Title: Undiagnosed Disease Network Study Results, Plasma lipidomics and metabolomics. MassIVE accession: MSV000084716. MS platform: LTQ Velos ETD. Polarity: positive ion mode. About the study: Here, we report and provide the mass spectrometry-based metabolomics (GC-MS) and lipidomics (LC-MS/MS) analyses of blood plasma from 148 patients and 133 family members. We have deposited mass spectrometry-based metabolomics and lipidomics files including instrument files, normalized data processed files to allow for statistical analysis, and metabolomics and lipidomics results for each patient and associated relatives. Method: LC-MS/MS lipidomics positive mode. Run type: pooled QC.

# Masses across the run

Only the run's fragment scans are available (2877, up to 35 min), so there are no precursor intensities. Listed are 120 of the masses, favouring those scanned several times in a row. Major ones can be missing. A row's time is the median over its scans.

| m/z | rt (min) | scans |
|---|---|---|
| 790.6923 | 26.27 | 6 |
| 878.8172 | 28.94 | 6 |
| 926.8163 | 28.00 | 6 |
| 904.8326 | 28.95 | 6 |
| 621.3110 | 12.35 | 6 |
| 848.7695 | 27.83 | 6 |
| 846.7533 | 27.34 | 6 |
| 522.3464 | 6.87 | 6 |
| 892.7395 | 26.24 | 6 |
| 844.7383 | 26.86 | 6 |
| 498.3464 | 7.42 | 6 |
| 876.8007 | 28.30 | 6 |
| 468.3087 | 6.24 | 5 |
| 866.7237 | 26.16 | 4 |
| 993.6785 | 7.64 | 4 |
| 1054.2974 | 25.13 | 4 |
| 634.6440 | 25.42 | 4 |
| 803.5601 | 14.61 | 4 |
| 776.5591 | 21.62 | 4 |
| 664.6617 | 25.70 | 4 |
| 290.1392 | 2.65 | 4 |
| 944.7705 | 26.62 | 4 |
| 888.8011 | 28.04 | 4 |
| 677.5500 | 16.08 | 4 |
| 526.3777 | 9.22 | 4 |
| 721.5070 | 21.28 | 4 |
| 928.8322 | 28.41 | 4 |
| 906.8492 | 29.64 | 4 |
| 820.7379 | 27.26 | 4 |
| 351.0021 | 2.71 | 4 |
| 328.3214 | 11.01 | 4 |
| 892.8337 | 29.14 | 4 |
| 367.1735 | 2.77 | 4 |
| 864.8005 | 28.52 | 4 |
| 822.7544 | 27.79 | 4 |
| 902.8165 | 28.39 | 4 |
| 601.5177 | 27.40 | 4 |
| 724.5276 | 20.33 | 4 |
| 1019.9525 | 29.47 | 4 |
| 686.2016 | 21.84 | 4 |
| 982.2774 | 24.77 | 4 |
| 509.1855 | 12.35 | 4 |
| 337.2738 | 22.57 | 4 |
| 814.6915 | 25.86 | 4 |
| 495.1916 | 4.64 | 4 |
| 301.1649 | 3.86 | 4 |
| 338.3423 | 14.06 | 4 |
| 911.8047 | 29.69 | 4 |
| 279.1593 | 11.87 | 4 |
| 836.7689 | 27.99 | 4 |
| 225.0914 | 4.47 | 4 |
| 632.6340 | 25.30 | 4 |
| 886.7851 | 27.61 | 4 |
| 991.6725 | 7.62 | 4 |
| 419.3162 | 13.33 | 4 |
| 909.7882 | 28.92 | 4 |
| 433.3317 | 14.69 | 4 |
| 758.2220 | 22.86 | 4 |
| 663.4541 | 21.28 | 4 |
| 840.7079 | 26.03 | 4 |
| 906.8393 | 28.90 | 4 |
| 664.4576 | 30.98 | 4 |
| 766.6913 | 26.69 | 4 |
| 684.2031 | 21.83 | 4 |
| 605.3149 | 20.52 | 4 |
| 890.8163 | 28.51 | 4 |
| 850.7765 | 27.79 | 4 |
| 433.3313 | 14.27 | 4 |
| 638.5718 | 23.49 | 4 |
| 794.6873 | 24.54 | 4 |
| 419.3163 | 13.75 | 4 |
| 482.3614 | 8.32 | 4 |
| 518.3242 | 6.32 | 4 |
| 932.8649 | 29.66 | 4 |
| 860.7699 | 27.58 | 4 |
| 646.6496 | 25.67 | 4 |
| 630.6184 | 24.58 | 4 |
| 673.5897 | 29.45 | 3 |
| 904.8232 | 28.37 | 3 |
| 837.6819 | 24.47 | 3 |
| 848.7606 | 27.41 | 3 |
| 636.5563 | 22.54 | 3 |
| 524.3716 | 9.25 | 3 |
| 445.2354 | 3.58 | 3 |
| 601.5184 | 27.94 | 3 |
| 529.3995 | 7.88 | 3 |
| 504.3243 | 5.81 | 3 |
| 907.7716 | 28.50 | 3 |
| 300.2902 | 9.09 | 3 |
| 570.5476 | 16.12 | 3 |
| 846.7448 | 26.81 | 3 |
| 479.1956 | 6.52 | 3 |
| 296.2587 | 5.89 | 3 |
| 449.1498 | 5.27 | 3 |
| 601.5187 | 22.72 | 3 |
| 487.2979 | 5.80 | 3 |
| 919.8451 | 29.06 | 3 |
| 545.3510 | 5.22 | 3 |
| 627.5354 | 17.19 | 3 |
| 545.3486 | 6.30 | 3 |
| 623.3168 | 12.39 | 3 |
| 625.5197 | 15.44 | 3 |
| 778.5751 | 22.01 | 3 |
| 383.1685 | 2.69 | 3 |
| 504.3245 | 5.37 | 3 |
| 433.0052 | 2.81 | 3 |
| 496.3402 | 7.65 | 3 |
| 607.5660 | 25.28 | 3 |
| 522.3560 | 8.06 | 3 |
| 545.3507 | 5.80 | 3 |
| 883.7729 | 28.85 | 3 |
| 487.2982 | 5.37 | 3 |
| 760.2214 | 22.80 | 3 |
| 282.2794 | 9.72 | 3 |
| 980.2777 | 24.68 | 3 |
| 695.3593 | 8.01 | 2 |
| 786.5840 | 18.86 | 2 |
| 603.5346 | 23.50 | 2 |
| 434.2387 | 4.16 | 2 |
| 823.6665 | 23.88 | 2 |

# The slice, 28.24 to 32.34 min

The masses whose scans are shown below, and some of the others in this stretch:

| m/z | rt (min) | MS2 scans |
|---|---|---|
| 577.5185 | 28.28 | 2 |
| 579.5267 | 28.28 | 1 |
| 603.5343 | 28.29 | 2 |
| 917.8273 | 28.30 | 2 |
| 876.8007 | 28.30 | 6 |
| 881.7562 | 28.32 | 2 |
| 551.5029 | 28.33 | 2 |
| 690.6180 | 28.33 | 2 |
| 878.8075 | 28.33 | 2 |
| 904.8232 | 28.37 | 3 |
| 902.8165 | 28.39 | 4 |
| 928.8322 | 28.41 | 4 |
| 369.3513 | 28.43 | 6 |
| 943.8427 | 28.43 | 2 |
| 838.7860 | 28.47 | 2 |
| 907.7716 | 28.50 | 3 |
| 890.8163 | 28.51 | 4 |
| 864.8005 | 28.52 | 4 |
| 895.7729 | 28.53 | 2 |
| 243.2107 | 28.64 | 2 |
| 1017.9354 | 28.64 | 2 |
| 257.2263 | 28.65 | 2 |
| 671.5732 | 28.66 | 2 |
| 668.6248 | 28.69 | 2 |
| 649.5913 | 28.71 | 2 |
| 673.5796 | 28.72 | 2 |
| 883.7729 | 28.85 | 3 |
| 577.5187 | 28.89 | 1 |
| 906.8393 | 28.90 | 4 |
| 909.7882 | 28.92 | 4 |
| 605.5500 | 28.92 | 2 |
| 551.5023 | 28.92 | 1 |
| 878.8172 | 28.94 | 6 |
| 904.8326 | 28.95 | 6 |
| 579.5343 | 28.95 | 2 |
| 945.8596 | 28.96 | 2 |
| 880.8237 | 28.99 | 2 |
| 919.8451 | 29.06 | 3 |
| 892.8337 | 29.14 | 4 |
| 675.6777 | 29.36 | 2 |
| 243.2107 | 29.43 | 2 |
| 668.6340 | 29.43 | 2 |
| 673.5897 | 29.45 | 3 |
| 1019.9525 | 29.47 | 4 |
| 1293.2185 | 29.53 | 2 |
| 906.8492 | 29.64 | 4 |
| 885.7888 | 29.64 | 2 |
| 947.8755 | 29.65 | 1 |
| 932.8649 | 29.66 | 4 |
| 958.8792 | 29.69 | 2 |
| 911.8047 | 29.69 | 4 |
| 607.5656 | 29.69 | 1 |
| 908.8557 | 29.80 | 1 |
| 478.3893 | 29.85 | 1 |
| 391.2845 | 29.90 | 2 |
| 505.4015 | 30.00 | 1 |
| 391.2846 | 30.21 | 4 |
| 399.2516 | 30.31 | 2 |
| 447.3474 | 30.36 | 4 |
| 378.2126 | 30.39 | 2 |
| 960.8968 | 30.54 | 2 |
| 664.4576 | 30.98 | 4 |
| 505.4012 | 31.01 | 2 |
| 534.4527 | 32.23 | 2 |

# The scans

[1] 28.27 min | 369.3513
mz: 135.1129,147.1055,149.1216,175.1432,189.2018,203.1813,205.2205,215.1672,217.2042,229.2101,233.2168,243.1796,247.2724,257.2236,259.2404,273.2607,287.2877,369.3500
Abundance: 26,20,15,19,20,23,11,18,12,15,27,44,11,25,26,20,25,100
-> Best ion formula, uncertain: C27H45+. A better scan would help confirm this. Much of the strong signal is not assigned to this ion.

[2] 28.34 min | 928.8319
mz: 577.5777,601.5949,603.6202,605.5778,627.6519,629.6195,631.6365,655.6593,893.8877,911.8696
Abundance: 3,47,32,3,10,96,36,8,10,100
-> Best ion formula, uncertain: C59H110NO6+.

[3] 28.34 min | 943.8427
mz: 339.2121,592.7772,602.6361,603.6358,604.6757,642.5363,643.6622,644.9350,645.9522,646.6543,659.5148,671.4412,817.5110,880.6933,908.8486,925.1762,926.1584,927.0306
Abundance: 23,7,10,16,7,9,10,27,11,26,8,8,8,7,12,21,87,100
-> Best ion formula, uncertain: C59H111N2O6+. This ion alone may not settle the call.

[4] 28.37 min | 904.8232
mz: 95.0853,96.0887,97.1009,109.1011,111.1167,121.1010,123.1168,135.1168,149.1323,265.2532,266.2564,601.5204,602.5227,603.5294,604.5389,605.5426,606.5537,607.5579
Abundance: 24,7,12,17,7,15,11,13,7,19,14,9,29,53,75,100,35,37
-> The ion is C57H108NO6+. What was isolated is the M+2 isotope of that ion.

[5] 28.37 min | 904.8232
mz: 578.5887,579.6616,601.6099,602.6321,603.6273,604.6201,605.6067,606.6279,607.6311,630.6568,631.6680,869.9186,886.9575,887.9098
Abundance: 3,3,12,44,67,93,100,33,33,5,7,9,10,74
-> The ion is C57H108NO6+. What was isolated is the M+2 isotope of that ion.

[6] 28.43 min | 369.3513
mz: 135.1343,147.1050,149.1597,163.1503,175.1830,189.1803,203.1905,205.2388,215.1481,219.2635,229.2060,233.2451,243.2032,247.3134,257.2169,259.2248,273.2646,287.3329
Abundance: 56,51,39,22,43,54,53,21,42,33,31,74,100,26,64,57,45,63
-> The ion is C27H45+. A better scan would help confirm this. Much of the strong signal is not assigned to this ion.

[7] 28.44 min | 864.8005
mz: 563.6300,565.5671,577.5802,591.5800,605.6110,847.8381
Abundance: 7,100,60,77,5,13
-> Best ion formula, uncertain: C54H106NO6+. A better scan would help confirm this.

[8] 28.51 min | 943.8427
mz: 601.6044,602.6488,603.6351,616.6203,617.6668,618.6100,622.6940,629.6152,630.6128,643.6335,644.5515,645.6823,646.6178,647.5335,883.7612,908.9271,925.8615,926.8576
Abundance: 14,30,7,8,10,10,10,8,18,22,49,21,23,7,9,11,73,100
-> Best ion formula, uncertain: C59H111N2O6+. This ion alone may not settle the call.

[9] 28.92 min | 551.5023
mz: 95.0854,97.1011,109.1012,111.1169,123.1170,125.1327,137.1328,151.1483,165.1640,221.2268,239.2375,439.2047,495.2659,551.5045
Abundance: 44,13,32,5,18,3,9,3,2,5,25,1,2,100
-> The ion is C35H67O4+. (p = 1.00). Likely class: Glycerolipids.
Peak assignments:
- 95.0854 C7H11+
- 97.1011 C7H13+
- 109.1012 C8H13+
- 111.1169 C8H15+
- 123.1170 C9H15+
- 125.1327 C9H17+
- 137.1328 C10H17+
- 151.1483 C11H19+
- 165.1640 C12H21+
- 221.2268 C16H29+
- 239.2375 C16H31O+
- 551.5045 precursor

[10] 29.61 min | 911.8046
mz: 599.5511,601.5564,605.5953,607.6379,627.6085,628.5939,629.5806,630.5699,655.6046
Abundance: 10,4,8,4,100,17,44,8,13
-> Ion C57H108NaO6+, likely [M+Na]+ of C57H108O6; structure open. (p = 0.81). Likely class: Glycerolipids. A better scan would help confirm this.
Peak assignments:
- 607.6379 C41H83O2+
- 627.6085 C43H79O2+
- 655.6046 C44H79O3+

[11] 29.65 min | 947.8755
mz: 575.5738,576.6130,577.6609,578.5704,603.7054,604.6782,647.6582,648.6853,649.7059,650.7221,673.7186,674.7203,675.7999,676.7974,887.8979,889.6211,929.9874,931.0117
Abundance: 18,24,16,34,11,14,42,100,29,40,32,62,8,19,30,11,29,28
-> Best ion formula, uncertain: C59H115N2O6+. This ion alone may not settle the call.

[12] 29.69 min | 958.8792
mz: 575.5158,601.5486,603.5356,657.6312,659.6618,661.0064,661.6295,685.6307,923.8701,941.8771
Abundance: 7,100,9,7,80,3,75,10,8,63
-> Best ion formula, uncertain: C61H116NO6+.

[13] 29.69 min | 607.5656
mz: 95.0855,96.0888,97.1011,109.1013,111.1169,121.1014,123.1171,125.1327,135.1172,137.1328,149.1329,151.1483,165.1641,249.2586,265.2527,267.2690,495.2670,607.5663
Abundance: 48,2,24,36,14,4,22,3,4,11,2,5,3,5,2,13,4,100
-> The ion is C39H75O4+. (p = 1.00). Likely class: Glycerolipids.
Peak assignments:
- 95.0855 C7H11+
- 97.1011 C7H13+
- 109.1013 C8H13+
- 111.1169 C8H15+
- 121.1014 C9H13+
- 123.1171 C9H15+
- 125.1327 C9H17+
- 135.1172 C10H15+
- 137.1328 C10H17+
- 149.1329 C11H17+
- 151.1483 C11H19+
- 165.1641 C12H21+
- 249.2586 C18H33+
- 265.2527 C18H33O+
- 267.2690 C18H35O+
- 607.5663 precursor

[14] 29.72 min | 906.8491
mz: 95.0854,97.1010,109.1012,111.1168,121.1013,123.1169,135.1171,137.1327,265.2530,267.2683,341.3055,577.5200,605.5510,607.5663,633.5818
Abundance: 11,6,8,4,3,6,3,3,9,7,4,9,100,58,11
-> Elutes with scan 10, and the two masses fit one molecule, C57H108O6, as [M+Na]+ there and [M+NH4]+ here. [M+NH4]+ of TG 54:1, C57H108O6 (rule-based lipid annotation).
Peak assignments:
- 95.0854 C7H11+
- 97.1010 C7H13+
- 109.1012 C8H13+
- 123.1169 C9H15+
- 265.2530 C18H33O+
- 267.2683 C18H35O+
- 577.5200 C37H69O4+
- 605.5510 C39H73O4+
- 607.5663 C39H75O4+
- 633.5818 C41H77O4+

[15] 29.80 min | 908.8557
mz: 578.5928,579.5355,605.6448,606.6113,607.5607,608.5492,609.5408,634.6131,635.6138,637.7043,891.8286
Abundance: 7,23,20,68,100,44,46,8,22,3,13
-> The ion is C57H112NO6+. What was isolated is the M+2 isotope of that ion.

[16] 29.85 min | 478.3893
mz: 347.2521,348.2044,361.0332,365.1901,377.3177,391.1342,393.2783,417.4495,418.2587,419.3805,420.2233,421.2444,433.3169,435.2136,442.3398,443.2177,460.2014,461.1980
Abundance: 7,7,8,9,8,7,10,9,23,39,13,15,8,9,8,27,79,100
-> Best ion formula, uncertain: C29H52NO4+. A better scan would help confirm this.

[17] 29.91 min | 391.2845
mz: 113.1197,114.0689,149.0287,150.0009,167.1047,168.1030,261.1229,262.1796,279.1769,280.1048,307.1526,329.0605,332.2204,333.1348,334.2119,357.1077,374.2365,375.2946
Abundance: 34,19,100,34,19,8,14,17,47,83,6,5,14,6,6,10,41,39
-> The ion is C24H39O4+. A better scan would help confirm this. Much of the strong signal is not assigned to this ion.

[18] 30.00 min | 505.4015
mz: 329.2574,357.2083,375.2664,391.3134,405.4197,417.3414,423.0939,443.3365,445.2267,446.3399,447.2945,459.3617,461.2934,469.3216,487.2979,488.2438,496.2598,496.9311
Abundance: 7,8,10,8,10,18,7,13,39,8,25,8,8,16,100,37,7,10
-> Best ion formula, uncertain: C30H53N2O4+. A better scan would help confirm this.

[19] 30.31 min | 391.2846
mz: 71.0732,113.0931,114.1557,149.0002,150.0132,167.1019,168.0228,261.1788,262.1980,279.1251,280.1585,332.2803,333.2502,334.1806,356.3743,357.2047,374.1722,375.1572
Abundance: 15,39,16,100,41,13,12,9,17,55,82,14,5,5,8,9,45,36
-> The ion is C24H39O4+. A better scan would help confirm this. Much of the strong signal is not assigned to this ion.

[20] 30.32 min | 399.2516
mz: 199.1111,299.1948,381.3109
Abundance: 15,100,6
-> The ion is C18H40O7P+. A better scan would help confirm this. Much of the strong signal is not assigned to this ion.

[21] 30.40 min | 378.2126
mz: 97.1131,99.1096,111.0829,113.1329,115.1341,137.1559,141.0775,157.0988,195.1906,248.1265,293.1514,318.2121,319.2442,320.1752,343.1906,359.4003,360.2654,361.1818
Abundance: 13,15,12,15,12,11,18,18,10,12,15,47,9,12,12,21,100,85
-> By mass alone: 141.0775 C5H9N4O+, 113.1329 C8H17+.

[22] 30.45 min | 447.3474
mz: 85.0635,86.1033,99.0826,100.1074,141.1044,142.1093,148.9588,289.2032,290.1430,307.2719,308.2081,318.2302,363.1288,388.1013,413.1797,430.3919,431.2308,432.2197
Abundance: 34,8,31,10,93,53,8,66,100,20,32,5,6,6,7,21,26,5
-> Best ion formula, uncertain: C28H47O4+. A better scan would help confirm this. Much of the strong signal is not assigned to this ion.

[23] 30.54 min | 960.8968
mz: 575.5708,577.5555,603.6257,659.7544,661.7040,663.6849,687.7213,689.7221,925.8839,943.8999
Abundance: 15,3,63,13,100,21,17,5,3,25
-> Best ion formula, uncertain: C61H118NO6+. A better scan would help confirm this.

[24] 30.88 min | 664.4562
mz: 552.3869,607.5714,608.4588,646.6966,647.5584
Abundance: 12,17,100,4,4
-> Best ion formula, uncertain: C42H64O4P+. What was isolated is the M+1 isotope of that ion.

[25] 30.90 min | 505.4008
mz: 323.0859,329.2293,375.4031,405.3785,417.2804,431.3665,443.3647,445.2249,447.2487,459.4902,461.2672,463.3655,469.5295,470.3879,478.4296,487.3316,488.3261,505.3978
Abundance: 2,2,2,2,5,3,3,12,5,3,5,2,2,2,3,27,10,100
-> Best ion formula, uncertain: C30H53N2O4+. A better scan would help confirm this.

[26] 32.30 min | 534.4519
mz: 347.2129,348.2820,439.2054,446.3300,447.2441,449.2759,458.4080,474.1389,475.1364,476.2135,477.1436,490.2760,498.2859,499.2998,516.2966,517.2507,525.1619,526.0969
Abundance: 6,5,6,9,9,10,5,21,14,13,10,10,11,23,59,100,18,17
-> Best ion formula, uncertain: C33H60NO4+. A better scan would help confirm this.

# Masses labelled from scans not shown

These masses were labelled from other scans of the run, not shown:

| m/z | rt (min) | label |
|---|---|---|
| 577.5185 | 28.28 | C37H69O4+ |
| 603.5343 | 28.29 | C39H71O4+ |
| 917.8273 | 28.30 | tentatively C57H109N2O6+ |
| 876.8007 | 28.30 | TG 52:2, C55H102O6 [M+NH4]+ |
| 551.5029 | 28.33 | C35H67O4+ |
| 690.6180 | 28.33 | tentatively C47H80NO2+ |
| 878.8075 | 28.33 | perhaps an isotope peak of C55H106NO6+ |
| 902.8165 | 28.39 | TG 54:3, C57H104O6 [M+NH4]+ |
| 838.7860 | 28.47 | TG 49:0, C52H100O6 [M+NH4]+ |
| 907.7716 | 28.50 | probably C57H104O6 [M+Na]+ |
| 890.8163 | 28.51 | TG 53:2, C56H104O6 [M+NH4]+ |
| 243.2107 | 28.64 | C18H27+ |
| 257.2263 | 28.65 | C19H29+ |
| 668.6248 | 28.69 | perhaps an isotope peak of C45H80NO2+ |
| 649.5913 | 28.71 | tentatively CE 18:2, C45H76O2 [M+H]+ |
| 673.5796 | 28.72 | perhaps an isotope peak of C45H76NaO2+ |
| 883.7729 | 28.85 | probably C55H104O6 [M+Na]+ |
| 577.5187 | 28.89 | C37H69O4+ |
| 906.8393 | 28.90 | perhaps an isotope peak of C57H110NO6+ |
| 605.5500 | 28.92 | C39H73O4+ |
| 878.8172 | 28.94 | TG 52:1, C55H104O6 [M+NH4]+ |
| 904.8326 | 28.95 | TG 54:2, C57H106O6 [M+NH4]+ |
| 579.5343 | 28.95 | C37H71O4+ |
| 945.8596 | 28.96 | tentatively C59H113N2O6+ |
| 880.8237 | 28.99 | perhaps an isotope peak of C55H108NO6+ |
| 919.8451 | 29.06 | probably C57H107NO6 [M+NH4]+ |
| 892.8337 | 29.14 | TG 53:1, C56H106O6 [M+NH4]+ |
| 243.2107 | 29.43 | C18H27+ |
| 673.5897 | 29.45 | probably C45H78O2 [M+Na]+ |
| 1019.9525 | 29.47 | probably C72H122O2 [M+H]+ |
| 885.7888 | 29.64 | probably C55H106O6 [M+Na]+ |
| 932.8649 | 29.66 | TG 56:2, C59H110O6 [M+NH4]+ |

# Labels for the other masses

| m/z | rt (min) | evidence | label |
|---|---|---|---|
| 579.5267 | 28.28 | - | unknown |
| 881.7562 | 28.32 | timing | probably [M+Na]+ of the molecule that gives 876.8007 (TG 52:2) |
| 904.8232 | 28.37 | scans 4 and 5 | perhaps an isotope peak of C57H108NO6+ |
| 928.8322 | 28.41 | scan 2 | tentatively C59H110NO6+ |
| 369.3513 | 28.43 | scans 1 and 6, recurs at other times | tentatively C27H45+ (the spectrum may be mixed) (perhaps background, or a peak's tail) |
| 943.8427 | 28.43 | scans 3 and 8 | tentatively C59H111N2O6+ |
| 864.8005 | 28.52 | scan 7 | tentatively C54H106NO6+ |
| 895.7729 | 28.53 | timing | probably [M+Na]+ of the molecule that gives 890.8163 (TG 53:2) |
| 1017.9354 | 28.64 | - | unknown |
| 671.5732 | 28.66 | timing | probably [M+Na]+ of the molecule that gives 649.5913 (tentatively CE 18:2) |
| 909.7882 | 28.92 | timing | probably [M+Na]+ of the molecule that gives 904.8326 (TG 54:2) |
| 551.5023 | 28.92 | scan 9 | C35H67O4+ |
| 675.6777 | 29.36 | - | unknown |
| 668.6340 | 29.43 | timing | probably [M+NH4]+ of the molecule that gives 673.5897 (C45H78O2) |
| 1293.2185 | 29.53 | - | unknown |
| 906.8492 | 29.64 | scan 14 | TG 54:1, C57H108O6 [M+NH4]+ |
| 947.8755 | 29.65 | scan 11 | tentatively C59H115N2O6+ |
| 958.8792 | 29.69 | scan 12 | tentatively C61H116NO6+ |
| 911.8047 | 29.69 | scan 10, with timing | probably [M+Na]+ of the molecule that gives 906.8492 (TG 54:1) |
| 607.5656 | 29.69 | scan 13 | C39H75O4+ |
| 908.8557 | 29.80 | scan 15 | perhaps an isotope peak of C57H112NO6+ |
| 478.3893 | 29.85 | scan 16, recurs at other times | tentatively C29H52NO4+ (perhaps background, or a peak's tail) |
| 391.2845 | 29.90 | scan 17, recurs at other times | probably C24H39O4+ (the spectrum may be mixed) (perhaps background, or a peak's tail) |
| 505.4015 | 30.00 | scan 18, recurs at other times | tentatively C30H53N2O4+ (perhaps background, or a peak's tail) |
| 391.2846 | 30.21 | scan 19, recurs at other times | probably C24H39O4+ (the spectrum may be mixed) (perhaps background, or a peak's tail) |
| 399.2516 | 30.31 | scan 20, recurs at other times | probably C18H40O7P+ (the spectrum may be mixed) (perhaps background, or a peak's tail) |
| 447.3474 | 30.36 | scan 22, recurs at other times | tentatively C28H47O4+ (the spectrum may be mixed) (perhaps background, or a peak's tail) |
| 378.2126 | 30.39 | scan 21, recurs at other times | unknown (perhaps background, or a peak's tail) |
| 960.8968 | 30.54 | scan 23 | tentatively C61H118NO6+ |
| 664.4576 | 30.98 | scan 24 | perhaps an isotope peak of C42H64O4P+ |
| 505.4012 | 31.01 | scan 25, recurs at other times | tentatively C30H53N2O4+ (perhaps background, or a peak's tail) |
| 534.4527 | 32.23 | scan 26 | tentatively C33H60NO4+ |

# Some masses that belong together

- At 28.30 min, 2 masses probably come from one molecule, TG 52:2 (C55H102O6): 876.8007 [M+NH4]+ and 881.7562 [M+Na]+.
- At 28.51 min, 2 masses probably come from one molecule, TG 53:2 (C56H104O6): 890.8163 [M+NH4]+ and 895.7729 [M+Na]+.
- At 28.71 min, 2 masses probably come from one molecule, tentatively CE 18:2 (C45H76O2): 649.5913 [M+H]+ and 671.5732 [M+Na]+.
- At 28.95 min, 2 masses probably come from one molecule, TG 54:2 (C57H106O6): 904.8326 [M+NH4]+ and 909.7882 [M+Na]+.
- At 29.45 min, 2 masses probably come from one molecule, C45H78O2: 673.5897 [M+Na]+ and 668.6340 [M+NH4]+.
- At 29.64 min, 2 masses probably come from one molecule, TG 54:1 (C57H108O6): 906.8492 [M+NH4]+ and 911.8047 [M+Na]+.